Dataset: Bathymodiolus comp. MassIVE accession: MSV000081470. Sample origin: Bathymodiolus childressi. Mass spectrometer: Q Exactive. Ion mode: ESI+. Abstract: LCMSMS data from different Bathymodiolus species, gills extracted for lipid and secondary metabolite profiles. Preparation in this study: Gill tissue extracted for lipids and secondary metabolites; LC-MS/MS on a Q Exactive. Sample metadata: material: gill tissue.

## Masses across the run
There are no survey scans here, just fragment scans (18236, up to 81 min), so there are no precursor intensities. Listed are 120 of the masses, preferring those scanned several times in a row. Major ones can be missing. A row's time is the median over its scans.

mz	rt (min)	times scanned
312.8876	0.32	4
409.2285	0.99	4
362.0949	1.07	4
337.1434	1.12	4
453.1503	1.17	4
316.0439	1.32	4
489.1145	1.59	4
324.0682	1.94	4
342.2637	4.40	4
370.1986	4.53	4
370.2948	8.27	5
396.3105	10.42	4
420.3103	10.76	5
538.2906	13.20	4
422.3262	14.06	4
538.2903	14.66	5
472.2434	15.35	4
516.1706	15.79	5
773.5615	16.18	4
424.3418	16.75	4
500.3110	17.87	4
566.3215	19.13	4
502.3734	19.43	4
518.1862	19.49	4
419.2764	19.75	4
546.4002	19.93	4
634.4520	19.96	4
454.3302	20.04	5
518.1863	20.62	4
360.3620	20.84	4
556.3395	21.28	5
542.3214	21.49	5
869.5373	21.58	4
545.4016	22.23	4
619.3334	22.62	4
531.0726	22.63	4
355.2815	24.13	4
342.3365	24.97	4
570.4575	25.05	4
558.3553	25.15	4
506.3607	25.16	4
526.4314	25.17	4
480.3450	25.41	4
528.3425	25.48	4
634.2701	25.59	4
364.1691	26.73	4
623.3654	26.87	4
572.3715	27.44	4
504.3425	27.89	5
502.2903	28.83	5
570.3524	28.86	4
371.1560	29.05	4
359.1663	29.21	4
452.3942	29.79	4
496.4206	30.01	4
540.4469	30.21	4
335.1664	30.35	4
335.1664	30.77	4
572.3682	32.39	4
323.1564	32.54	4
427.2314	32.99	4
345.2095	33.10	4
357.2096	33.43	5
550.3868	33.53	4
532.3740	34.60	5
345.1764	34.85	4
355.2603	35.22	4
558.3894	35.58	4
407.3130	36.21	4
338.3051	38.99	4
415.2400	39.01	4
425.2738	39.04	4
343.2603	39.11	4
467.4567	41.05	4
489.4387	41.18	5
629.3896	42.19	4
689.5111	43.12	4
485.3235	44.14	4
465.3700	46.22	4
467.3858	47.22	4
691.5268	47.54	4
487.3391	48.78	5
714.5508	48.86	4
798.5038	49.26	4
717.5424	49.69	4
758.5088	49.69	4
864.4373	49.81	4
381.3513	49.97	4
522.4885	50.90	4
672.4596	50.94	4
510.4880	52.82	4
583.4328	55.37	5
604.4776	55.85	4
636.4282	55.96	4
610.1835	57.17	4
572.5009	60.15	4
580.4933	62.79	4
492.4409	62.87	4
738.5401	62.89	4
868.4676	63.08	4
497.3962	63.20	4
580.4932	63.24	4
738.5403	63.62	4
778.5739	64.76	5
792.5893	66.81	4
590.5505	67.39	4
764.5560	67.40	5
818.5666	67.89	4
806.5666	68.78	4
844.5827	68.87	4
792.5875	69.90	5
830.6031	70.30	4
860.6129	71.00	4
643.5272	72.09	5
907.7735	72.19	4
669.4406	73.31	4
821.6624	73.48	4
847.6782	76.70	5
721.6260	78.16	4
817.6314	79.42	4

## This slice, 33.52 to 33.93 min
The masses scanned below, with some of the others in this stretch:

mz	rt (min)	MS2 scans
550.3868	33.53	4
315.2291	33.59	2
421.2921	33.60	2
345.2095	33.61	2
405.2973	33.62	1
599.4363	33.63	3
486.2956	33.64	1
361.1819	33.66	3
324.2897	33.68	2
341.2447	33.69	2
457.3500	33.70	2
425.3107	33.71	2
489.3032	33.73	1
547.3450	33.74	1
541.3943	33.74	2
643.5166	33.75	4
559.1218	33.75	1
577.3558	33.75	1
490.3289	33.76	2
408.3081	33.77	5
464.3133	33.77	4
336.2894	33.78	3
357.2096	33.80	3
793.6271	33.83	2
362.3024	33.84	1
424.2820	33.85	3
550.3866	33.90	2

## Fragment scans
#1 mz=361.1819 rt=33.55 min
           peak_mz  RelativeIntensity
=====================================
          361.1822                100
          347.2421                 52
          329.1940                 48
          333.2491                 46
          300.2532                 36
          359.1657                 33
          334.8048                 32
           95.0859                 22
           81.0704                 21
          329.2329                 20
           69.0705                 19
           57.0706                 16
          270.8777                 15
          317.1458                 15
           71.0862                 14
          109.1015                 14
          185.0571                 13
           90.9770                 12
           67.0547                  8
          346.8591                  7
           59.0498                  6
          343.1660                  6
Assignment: Low-mass fragments fit 109.1015 C8H13+, 95.0859 C7H11+, 81.0704 C6H9+, 71.0862 C5H11+, 69.0705 C5H9+, 67.0547 C5H7+, 59.0498 C3H7O+.

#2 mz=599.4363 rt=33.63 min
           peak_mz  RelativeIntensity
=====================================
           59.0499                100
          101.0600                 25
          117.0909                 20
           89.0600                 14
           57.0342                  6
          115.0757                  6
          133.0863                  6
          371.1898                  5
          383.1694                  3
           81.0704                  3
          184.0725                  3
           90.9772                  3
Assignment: [M+H]+ of C30H62O11; a weak lead is CC(O)COC(C)COC(C)COC(C)COC(C)COCC(C)OCC(C)OCC(C)OCC(C)OCC(C)O or something close to it. Class: Organooxygen compounds.
Fragment ions:
m/z 133.0863 C6H13O3+
m/z 117.0909 C6H13O2+
m/z 115.0757 C6H11O2+
m/z 101.0600 C5H9O2+
m/z 89.0600 C4H9O2+
m/z 59.0499 C3H7O+
m/z 57.0342 C3H5O+

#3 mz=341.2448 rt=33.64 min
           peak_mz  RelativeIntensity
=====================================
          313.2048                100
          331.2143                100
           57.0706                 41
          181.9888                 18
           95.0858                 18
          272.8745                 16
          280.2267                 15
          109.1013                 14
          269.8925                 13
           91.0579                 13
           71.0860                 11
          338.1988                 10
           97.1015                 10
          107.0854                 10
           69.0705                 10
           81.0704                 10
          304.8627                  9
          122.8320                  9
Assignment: Ion formula C21H34NaO2+; adduct and structure open. This ion alone may not settle the call.

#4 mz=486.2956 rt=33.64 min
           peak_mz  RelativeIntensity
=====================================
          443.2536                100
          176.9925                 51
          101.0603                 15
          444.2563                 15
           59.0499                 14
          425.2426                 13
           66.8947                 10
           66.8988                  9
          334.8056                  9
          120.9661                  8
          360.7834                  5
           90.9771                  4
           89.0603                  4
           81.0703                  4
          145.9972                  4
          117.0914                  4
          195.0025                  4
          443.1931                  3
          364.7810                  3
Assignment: Likely the lipid LPE O-18:2 (C23H46NO6P, [M+Na]+).
Fragment ions:
m/z 443.2536 C21H41NaO6P+ (C2H5N lost)
m/z 425.2426 C21H39NaO5P+ (C2H7NO lost)
m/z 176.9925 C3H7NaO5P+
m/z 101.0603 C5H9O2+
m/z 59.0499 C3H7O+

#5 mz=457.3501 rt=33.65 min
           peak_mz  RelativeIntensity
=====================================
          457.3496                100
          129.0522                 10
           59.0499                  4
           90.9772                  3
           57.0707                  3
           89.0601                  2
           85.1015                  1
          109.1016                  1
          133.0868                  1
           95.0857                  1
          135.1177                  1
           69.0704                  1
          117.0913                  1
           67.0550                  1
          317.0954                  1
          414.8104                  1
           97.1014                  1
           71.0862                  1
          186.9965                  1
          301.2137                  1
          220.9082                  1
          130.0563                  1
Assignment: Best ion formula, uncertain: C24H50NaO6+. A better scan would help confirm this.
Fragment ions:
m/z 457.3496 C24H50NaO6+ precursor
m/z 135.1177 C10H15+
m/z 129.0522 C4H10NaO3+
m/z 117.0913 C6H13O2+
m/z 109.1016 C8H13+
m/z 97.1014 C7H13+
m/z 95.0857 C7H11+
m/z 85.1015 C6H13+
m/z 71.0862 C5H11+
m/z 69.0704 C5H9+
m/z 67.0550 C5H7+
m/z 59.0499 C3H7O+
m/z 57.0707 C4H9+

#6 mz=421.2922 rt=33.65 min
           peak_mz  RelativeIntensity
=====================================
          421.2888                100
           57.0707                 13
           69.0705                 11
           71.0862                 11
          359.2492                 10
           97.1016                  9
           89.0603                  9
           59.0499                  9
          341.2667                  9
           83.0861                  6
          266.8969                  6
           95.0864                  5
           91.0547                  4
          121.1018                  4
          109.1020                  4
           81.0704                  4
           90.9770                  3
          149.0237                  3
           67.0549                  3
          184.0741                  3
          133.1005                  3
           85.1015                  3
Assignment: Low-mass fragments fit 121.1018 C9H13+, 109.1020 C8H13+, 97.1016 C7H13+, 91.0547 C7H7+, 89.0603 C4H9O2+, 85.1015 C6H13+, 83.0861 C6H11+, 81.0704 C6H9+, 71.0862 C5H11+, 69.0705 C5H9+, 67.0549 C5H7+.

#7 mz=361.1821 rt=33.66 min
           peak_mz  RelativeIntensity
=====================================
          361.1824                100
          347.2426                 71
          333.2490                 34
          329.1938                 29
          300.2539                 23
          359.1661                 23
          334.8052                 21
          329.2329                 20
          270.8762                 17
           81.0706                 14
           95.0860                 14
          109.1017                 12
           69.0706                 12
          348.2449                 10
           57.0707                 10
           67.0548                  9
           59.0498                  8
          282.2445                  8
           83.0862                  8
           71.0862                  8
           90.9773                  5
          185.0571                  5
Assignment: Low-mass fragments fit 109.1017 C8H13+, 95.0860 C7H11+, 83.0862 C6H11+, 81.0706 C6H9+, 71.0862 C5H11+, 69.0706 C5H9+, 67.0548 C5H7+, 59.0498 C3H7O+.

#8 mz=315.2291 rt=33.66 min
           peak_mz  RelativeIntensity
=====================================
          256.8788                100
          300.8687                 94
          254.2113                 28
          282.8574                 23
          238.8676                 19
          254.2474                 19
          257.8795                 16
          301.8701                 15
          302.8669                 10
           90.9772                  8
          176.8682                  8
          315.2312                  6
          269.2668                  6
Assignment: Ion formula C19H32NaO2+; adduct and structure open. This ion alone may not settle the call. Much of the strong signal is not assigned to this ion.

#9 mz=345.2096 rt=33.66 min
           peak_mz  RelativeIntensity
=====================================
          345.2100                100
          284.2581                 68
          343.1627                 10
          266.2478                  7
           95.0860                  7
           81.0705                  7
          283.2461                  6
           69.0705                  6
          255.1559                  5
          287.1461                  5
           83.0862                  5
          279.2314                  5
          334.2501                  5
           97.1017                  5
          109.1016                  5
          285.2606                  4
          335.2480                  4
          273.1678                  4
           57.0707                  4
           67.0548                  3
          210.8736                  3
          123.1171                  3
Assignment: Low-mass fragments fit 109.1016 C8H13+, 97.1017 C7H13+, 95.0860 C7H11+, 83.0862 C6H11+, 81.0705 C6H9+, 69.0705 C5H9+, 67.0548 C5H7+.

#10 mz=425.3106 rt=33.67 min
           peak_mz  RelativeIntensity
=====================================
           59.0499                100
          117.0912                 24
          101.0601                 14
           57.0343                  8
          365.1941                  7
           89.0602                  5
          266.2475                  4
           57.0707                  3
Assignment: [M+H]+ of C21H44O8, probably PPG (7), CC(O)COC(C)COC(C)COC(C)COC(C)COC(C)COC(C)CO. Class: Organooxygen compounds.
Chance of each structure for C21H44O8 [M+H]+:
PPG (7), CC(O)COC(C)COC(C)COC(C)COC(C)COC(C)COC(C)CO, p=0.71
other, p=0.29
Fragment ions:
m/z 117.0912 C6H13O2+
m/z 101.0601 C5H9O2+
m/z 89.0602 C4H9O2+ (piece *COC(C)CO)
m/z 59.0499 C3H7O+
m/z 57.0343 C3H5O+

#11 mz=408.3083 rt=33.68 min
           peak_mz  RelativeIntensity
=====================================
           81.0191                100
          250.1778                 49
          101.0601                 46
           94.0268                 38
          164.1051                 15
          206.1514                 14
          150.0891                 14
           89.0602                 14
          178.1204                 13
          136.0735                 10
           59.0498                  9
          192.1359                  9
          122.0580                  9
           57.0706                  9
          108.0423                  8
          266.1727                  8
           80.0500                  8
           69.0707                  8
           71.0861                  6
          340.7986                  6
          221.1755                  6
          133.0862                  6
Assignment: Low-mass fragments fit 133.0862 C6H13O3+, 101.0601 C5H9O2+, 89.0602 C4H9O2+, 80.0500 C5H6N+, 71.0861 C5H11+, 59.0498 C3H7O+.

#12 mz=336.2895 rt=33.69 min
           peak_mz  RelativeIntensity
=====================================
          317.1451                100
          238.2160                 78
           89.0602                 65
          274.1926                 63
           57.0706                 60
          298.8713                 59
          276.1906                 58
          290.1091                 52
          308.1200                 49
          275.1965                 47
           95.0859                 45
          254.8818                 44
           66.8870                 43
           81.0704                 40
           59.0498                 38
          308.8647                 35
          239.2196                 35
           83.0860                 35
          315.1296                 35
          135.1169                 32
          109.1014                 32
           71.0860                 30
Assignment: Low-mass fragments fit 135.1169 C10H15+, 109.1014 C8H13+, 95.0859 C7H11+, 89.0602 C4H9O2+, 83.0860 C6H11+, 81.0704 C6H9+, 71.0860 C5H11+, 59.0498 C3H7O+.

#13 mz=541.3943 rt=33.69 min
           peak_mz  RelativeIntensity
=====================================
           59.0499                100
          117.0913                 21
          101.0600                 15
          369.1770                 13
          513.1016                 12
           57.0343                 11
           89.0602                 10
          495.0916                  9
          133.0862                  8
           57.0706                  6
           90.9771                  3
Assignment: [M+H]+ of C27H56O10; best candidate, uncertain: PPG (9), CC(O)COC(C)COC(C)COC(C)COC(C)COC(C)COC(C)COC(C)COC(C)CO. Class: Organooxygen compounds.
Chance of each structure for C27H56O10 [M+H]+:
PPG (9), CC(O)COC(C)COC(C)COC(C)COC(C)COC(C)COC(C)COC(C)COC(C)CO, p=0.61
other, p=0.39
Fragment ions:
m/z 133.0862 C6H13O3+
m/z 117.0913 C6H13O2+
m/z 101.0600 C5H9O2+
m/z 89.0602 C4H9O2+
m/z 59.0499 C3H7O+
m/z 57.0706 C4H9+
m/z 57.0343 C3H5O+

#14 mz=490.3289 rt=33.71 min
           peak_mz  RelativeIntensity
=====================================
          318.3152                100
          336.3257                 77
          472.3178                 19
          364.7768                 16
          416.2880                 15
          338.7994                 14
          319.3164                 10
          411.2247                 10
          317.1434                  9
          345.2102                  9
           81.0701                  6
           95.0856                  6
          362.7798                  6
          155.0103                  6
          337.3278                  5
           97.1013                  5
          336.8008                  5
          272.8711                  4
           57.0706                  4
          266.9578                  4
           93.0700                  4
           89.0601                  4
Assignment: Best ion formula, uncertain: C25H49NO6P+. A better scan would help confirm this.

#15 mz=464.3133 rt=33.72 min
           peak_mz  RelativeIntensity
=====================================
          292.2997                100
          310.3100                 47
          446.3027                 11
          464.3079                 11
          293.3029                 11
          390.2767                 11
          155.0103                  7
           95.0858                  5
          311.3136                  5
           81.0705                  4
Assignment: C23H47NO6P+; most likely C23H46NO6P as [M+H]+. No structure assigned.

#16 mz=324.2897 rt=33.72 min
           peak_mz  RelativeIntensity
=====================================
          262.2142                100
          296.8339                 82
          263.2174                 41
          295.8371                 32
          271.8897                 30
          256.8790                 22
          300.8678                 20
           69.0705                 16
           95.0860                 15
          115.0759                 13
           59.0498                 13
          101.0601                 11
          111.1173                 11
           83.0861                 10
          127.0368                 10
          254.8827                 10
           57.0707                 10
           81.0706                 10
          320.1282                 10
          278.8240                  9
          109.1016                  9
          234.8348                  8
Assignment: Best ion formula, uncertain: C20H38NO2+. Much of the strong signal is not assigned to this ion.

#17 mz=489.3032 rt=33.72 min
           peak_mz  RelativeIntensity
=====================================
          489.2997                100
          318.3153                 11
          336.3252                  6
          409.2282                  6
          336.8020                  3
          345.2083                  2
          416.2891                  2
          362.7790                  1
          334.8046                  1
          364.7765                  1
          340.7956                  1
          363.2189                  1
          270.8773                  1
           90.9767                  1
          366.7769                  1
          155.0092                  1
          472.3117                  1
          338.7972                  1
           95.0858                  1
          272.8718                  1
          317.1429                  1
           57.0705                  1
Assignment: Low-mass fragments fit 95.0858 C7H11+, 57.0705 C4H9+.

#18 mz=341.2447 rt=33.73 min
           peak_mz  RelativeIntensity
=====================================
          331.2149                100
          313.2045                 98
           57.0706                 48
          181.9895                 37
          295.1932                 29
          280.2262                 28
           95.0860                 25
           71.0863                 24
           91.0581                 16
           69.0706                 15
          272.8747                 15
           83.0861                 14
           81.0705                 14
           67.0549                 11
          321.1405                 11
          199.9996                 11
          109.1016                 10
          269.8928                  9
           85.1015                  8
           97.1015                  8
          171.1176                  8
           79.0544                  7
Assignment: Low-mass fragments fit 109.1016 C8H13+, 97.1015 C7H13+, 95.0860 C7H11+, 85.1015 C6H13+, 83.0861 C6H11+, 81.0705 C6H9+, 79.0544 C6H7+, 71.0863 C5H11+, 69.0706 C5H9+, 67.0549 C5H7+.

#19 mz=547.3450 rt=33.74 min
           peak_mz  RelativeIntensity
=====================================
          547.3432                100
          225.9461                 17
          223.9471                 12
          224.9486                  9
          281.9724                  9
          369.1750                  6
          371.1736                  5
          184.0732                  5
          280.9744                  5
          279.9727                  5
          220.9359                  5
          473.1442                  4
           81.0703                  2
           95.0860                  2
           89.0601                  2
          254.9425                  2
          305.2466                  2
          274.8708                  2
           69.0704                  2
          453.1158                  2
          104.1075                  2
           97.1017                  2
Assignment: Low-mass fragments fit 104.1075 C5H14NO+, 97.1017 C7H13+, 95.0860 C7H11+, 89.0601 C4H9O2+, 81.0703 C6H9+, 69.0704 C5H9+.

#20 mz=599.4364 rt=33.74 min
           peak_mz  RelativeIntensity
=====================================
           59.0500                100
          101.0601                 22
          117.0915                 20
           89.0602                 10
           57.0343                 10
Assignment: [M+H]+ of C30H62O11; a weak lead is CC(O)COC(C)COC(C)COC(C)COC(C)COCC(C)OCC(C)OCC(C)OCC(C)OCC(C)O or something close to it. Class: Organooxygen compounds.
Fragment ions:
m/z 117.0915 C6H13O2+
m/z 101.0601 C5H9O2+
m/z 89.0602 C4H9O2+
m/z 59.0500 C3H7O+
m/z 57.0343 C3H5O+

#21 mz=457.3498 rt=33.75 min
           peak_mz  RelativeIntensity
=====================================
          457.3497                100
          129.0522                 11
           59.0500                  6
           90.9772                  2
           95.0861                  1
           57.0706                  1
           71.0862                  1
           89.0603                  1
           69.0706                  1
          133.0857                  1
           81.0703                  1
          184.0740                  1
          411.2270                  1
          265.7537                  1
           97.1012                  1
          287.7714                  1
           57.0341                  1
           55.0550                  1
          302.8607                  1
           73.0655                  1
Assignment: C24H50NaO6+; most likely C24H50O6 as [M+Na]+. No structure assigned. A better scan would help confirm this.
Fragment ions:
m/z 457.3497 C24H50NaO6+ precursor
m/z 129.0522 C4H10NaO3+
m/z 97.1012 C7H13+
m/z 95.0861 C7H11+
m/z 81.0703 C6H9+
m/z 73.0655 C4H9O+
m/z 71.0862 C5H11+
m/z 69.0706 C5H9+
m/z 59.0500 C3H7O+
m/z 57.0706 C4H9+
m/z 57.0341 C3H5O+
m/z 55.0550 C4H7+

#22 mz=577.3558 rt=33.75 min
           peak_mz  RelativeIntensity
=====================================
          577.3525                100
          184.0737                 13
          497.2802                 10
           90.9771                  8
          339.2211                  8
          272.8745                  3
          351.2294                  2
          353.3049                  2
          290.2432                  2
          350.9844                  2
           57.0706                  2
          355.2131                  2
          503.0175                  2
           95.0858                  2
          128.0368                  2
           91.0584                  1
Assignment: Low-mass fragments fit 95.0858 C7H11+, 57.0706 C4H9+.

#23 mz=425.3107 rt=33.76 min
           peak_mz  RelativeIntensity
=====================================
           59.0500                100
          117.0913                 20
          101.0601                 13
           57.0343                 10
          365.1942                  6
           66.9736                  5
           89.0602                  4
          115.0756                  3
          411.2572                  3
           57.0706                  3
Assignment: [M+H]+ of C21H44O8, probably PPG (7), CC(O)COC(C)COC(C)COC(C)COC(C)COC(C)COC(C)CO. Class: Organooxygen compounds.
Chance of each structure for C21H44O8 [M+H]+:
PPG (7), CC(O)COC(C)COC(C)COC(C)COC(C)COC(C)COC(C)CO, p=0.71
other, p=0.29
Fragment ions:
m/z 117.0913 C6H13O2+
m/z 101.0601 C5H9O2+
m/z 59.0500 C3H7O+
m/z 57.0343 C3H5O+

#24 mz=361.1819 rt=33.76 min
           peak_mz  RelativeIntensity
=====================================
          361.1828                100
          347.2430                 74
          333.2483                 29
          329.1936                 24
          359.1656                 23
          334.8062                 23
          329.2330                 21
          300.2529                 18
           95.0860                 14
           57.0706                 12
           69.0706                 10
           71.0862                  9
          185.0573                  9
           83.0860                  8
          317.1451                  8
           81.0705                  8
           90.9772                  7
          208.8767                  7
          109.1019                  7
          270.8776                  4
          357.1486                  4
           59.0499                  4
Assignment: Low-mass fragments fit 109.1019 C8H13+, 95.0860 C7H11+, 83.0860 C6H11+, 81.0705 C6H9+, 71.0862 C5H11+, 69.0706 C5H9+.

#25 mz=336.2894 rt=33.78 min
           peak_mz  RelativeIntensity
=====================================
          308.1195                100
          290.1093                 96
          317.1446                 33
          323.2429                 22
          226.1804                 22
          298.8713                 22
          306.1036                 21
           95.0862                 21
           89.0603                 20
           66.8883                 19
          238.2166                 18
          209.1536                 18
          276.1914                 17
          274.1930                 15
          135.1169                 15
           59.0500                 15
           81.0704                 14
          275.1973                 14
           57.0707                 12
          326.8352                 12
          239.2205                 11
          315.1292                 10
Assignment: Best ion formula, uncertain: C21H38NO2+. The call may need more than this one scan. Much of the strong signal is not assigned to this ion.

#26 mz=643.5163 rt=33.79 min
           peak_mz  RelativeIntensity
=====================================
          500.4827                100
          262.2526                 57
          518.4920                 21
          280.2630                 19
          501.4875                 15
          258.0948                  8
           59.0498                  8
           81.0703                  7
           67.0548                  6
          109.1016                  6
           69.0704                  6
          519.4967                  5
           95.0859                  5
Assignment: [M+H]+ of C36H71N2O5P; a weak lead is CCCCCCCCCC=CCCC=CC(O)C(COP(=O)(O)CCN)NC(=O)CCCCCCCCCCCCCCC or something close to it.

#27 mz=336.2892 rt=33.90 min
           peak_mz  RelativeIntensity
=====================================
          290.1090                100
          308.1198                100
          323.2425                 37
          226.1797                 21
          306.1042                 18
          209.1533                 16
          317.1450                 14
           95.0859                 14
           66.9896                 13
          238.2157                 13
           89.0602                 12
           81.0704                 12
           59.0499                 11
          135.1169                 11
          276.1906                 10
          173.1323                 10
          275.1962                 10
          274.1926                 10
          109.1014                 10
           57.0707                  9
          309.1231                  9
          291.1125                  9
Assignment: Best ion formula, uncertain: C21H38NO2+. A better scan would help confirm this. Much of the strong signal is not assigned to this ion.

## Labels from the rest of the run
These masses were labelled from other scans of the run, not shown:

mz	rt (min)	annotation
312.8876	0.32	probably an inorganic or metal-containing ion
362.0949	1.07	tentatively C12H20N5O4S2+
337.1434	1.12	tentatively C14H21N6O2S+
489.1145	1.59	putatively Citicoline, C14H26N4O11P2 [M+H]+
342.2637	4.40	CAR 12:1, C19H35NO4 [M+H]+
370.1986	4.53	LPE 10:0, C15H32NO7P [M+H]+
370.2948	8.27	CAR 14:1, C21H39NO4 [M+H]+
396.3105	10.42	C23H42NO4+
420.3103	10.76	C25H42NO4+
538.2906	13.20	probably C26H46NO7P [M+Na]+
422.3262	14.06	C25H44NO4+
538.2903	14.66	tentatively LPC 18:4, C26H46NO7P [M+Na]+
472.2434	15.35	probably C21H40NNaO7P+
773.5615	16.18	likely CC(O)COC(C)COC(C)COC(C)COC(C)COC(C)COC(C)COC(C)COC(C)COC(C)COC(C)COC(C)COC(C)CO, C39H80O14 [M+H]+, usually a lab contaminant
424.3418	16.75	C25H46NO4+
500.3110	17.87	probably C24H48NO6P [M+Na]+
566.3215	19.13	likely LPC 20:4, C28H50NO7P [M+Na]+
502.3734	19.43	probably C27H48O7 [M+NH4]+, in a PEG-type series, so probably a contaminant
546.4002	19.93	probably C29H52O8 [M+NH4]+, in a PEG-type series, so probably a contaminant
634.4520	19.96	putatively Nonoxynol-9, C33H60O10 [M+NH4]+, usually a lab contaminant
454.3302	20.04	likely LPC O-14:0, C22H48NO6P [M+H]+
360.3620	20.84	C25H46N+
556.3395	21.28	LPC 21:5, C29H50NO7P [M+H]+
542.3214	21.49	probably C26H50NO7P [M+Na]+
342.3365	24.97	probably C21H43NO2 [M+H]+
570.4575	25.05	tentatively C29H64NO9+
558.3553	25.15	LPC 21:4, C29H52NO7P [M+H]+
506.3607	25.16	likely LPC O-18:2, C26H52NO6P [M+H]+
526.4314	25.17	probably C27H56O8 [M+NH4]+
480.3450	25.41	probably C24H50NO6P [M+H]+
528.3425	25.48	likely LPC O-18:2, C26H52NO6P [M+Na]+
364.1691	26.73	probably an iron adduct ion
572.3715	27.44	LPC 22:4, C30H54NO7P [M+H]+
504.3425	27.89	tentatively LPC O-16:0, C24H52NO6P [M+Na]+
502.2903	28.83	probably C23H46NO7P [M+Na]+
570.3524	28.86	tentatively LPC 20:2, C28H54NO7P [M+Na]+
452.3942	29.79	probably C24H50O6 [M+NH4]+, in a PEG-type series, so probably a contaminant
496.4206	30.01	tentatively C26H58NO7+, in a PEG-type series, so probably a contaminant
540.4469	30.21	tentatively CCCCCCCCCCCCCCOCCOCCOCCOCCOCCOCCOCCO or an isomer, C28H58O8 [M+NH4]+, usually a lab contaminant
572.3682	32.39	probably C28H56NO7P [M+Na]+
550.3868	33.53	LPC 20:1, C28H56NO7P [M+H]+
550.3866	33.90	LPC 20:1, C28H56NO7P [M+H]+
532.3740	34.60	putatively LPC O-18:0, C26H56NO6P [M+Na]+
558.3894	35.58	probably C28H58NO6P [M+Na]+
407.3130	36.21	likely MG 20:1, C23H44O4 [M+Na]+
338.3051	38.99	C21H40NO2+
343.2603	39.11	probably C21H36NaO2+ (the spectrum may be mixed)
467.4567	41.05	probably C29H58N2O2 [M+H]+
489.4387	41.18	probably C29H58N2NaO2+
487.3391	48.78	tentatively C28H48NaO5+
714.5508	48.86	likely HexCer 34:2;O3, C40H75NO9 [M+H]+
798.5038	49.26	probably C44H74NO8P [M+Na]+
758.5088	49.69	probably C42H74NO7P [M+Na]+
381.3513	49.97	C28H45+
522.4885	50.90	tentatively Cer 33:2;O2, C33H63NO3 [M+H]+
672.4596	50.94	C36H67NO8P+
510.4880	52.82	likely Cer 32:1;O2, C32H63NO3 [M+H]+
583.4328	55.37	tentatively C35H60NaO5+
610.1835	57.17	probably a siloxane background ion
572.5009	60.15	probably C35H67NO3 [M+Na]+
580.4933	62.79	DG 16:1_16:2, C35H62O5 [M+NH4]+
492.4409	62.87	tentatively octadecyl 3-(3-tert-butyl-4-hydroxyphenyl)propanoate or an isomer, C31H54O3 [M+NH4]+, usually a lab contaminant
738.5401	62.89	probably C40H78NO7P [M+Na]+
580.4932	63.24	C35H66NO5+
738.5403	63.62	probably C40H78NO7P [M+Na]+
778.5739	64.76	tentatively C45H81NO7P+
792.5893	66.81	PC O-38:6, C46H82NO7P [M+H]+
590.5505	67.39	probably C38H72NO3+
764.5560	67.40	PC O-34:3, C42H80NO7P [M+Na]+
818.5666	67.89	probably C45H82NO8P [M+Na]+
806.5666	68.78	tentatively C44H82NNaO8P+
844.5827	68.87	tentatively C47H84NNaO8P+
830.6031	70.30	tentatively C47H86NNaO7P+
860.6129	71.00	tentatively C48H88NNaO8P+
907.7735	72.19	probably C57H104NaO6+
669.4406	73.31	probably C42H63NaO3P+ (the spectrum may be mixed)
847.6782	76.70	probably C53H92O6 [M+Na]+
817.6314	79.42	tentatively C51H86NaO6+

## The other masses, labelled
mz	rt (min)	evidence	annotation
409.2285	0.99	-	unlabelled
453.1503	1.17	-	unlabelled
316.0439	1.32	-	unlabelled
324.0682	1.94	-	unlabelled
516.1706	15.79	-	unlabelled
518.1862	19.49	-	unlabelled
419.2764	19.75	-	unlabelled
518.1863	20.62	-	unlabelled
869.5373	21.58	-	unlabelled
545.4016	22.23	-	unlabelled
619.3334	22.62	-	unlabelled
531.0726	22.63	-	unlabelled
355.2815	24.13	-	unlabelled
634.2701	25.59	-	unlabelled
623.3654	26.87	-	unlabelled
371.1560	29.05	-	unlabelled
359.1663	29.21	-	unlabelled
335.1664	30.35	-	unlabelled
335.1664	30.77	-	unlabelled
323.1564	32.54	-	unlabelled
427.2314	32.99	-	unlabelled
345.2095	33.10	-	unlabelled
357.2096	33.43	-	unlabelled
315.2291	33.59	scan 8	probably C19H32NaO2+ (the spectrum may be mixed)
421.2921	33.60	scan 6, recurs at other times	unlabelled (perhaps background, or a peak's tail)
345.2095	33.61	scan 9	unlabelled
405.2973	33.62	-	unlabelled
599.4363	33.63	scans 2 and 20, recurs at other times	tentatively CC(O)COC(C)COC(C)COC(C)COC(C)COCC(C)OCC(C)OCC(C)OCC(C)OCC(C)O or an isomer, C30H62O11 [M+H]+, usually a lab contaminant (perhaps background, or a peak's tail)
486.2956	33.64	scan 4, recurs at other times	likely LPE O-18:2, C23H46NO6P [M+Na]+ (perhaps background, or a peak's tail)
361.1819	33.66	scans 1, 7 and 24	unlabelled
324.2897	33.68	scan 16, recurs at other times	tentatively C20H38NO2+ (the spectrum may be mixed) (perhaps background, or a peak's tail)
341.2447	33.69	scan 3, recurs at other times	probably C21H34NaO2+ (perhaps background, or a peak's tail)
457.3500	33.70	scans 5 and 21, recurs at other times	probably C24H50O6 [M+Na]+ (perhaps background, or a peak's tail)
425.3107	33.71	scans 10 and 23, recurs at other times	likely PPG (7), C21H44O8 [M+H]+, usually a lab contaminant (perhaps background, or a peak's tail)
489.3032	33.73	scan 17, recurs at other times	unlabelled (perhaps background, or a peak's tail)
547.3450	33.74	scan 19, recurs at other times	unlabelled (perhaps background, or a peak's tail)
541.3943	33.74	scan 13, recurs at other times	tentatively PPG (9), C27H56O10 [M+H]+, usually a lab contaminant (perhaps background, or a peak's tail)
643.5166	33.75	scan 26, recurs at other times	tentatively CCCCCCCCCC=CCCC=CC(O)C(COP(=O)(O)CCN)NC(=O)CCCCCCCCCCCCCCC or an isomer, C36H71N2O5P [M+H]+ (perhaps background, or a peak's tail)
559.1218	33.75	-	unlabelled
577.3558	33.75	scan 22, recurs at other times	unlabelled (perhaps background, or a peak's tail)
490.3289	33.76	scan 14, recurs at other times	tentatively C25H49NO6P+ (perhaps background, or a peak's tail)
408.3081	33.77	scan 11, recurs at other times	unlabelled (perhaps background, or a peak's tail)
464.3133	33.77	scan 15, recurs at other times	probably C23H46NO6P [M+H]+ (perhaps background, or a peak's tail)
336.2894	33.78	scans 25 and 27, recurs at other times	tentatively C21H38NO2+ (the spectrum may be mixed) (perhaps background, or a peak's tail)
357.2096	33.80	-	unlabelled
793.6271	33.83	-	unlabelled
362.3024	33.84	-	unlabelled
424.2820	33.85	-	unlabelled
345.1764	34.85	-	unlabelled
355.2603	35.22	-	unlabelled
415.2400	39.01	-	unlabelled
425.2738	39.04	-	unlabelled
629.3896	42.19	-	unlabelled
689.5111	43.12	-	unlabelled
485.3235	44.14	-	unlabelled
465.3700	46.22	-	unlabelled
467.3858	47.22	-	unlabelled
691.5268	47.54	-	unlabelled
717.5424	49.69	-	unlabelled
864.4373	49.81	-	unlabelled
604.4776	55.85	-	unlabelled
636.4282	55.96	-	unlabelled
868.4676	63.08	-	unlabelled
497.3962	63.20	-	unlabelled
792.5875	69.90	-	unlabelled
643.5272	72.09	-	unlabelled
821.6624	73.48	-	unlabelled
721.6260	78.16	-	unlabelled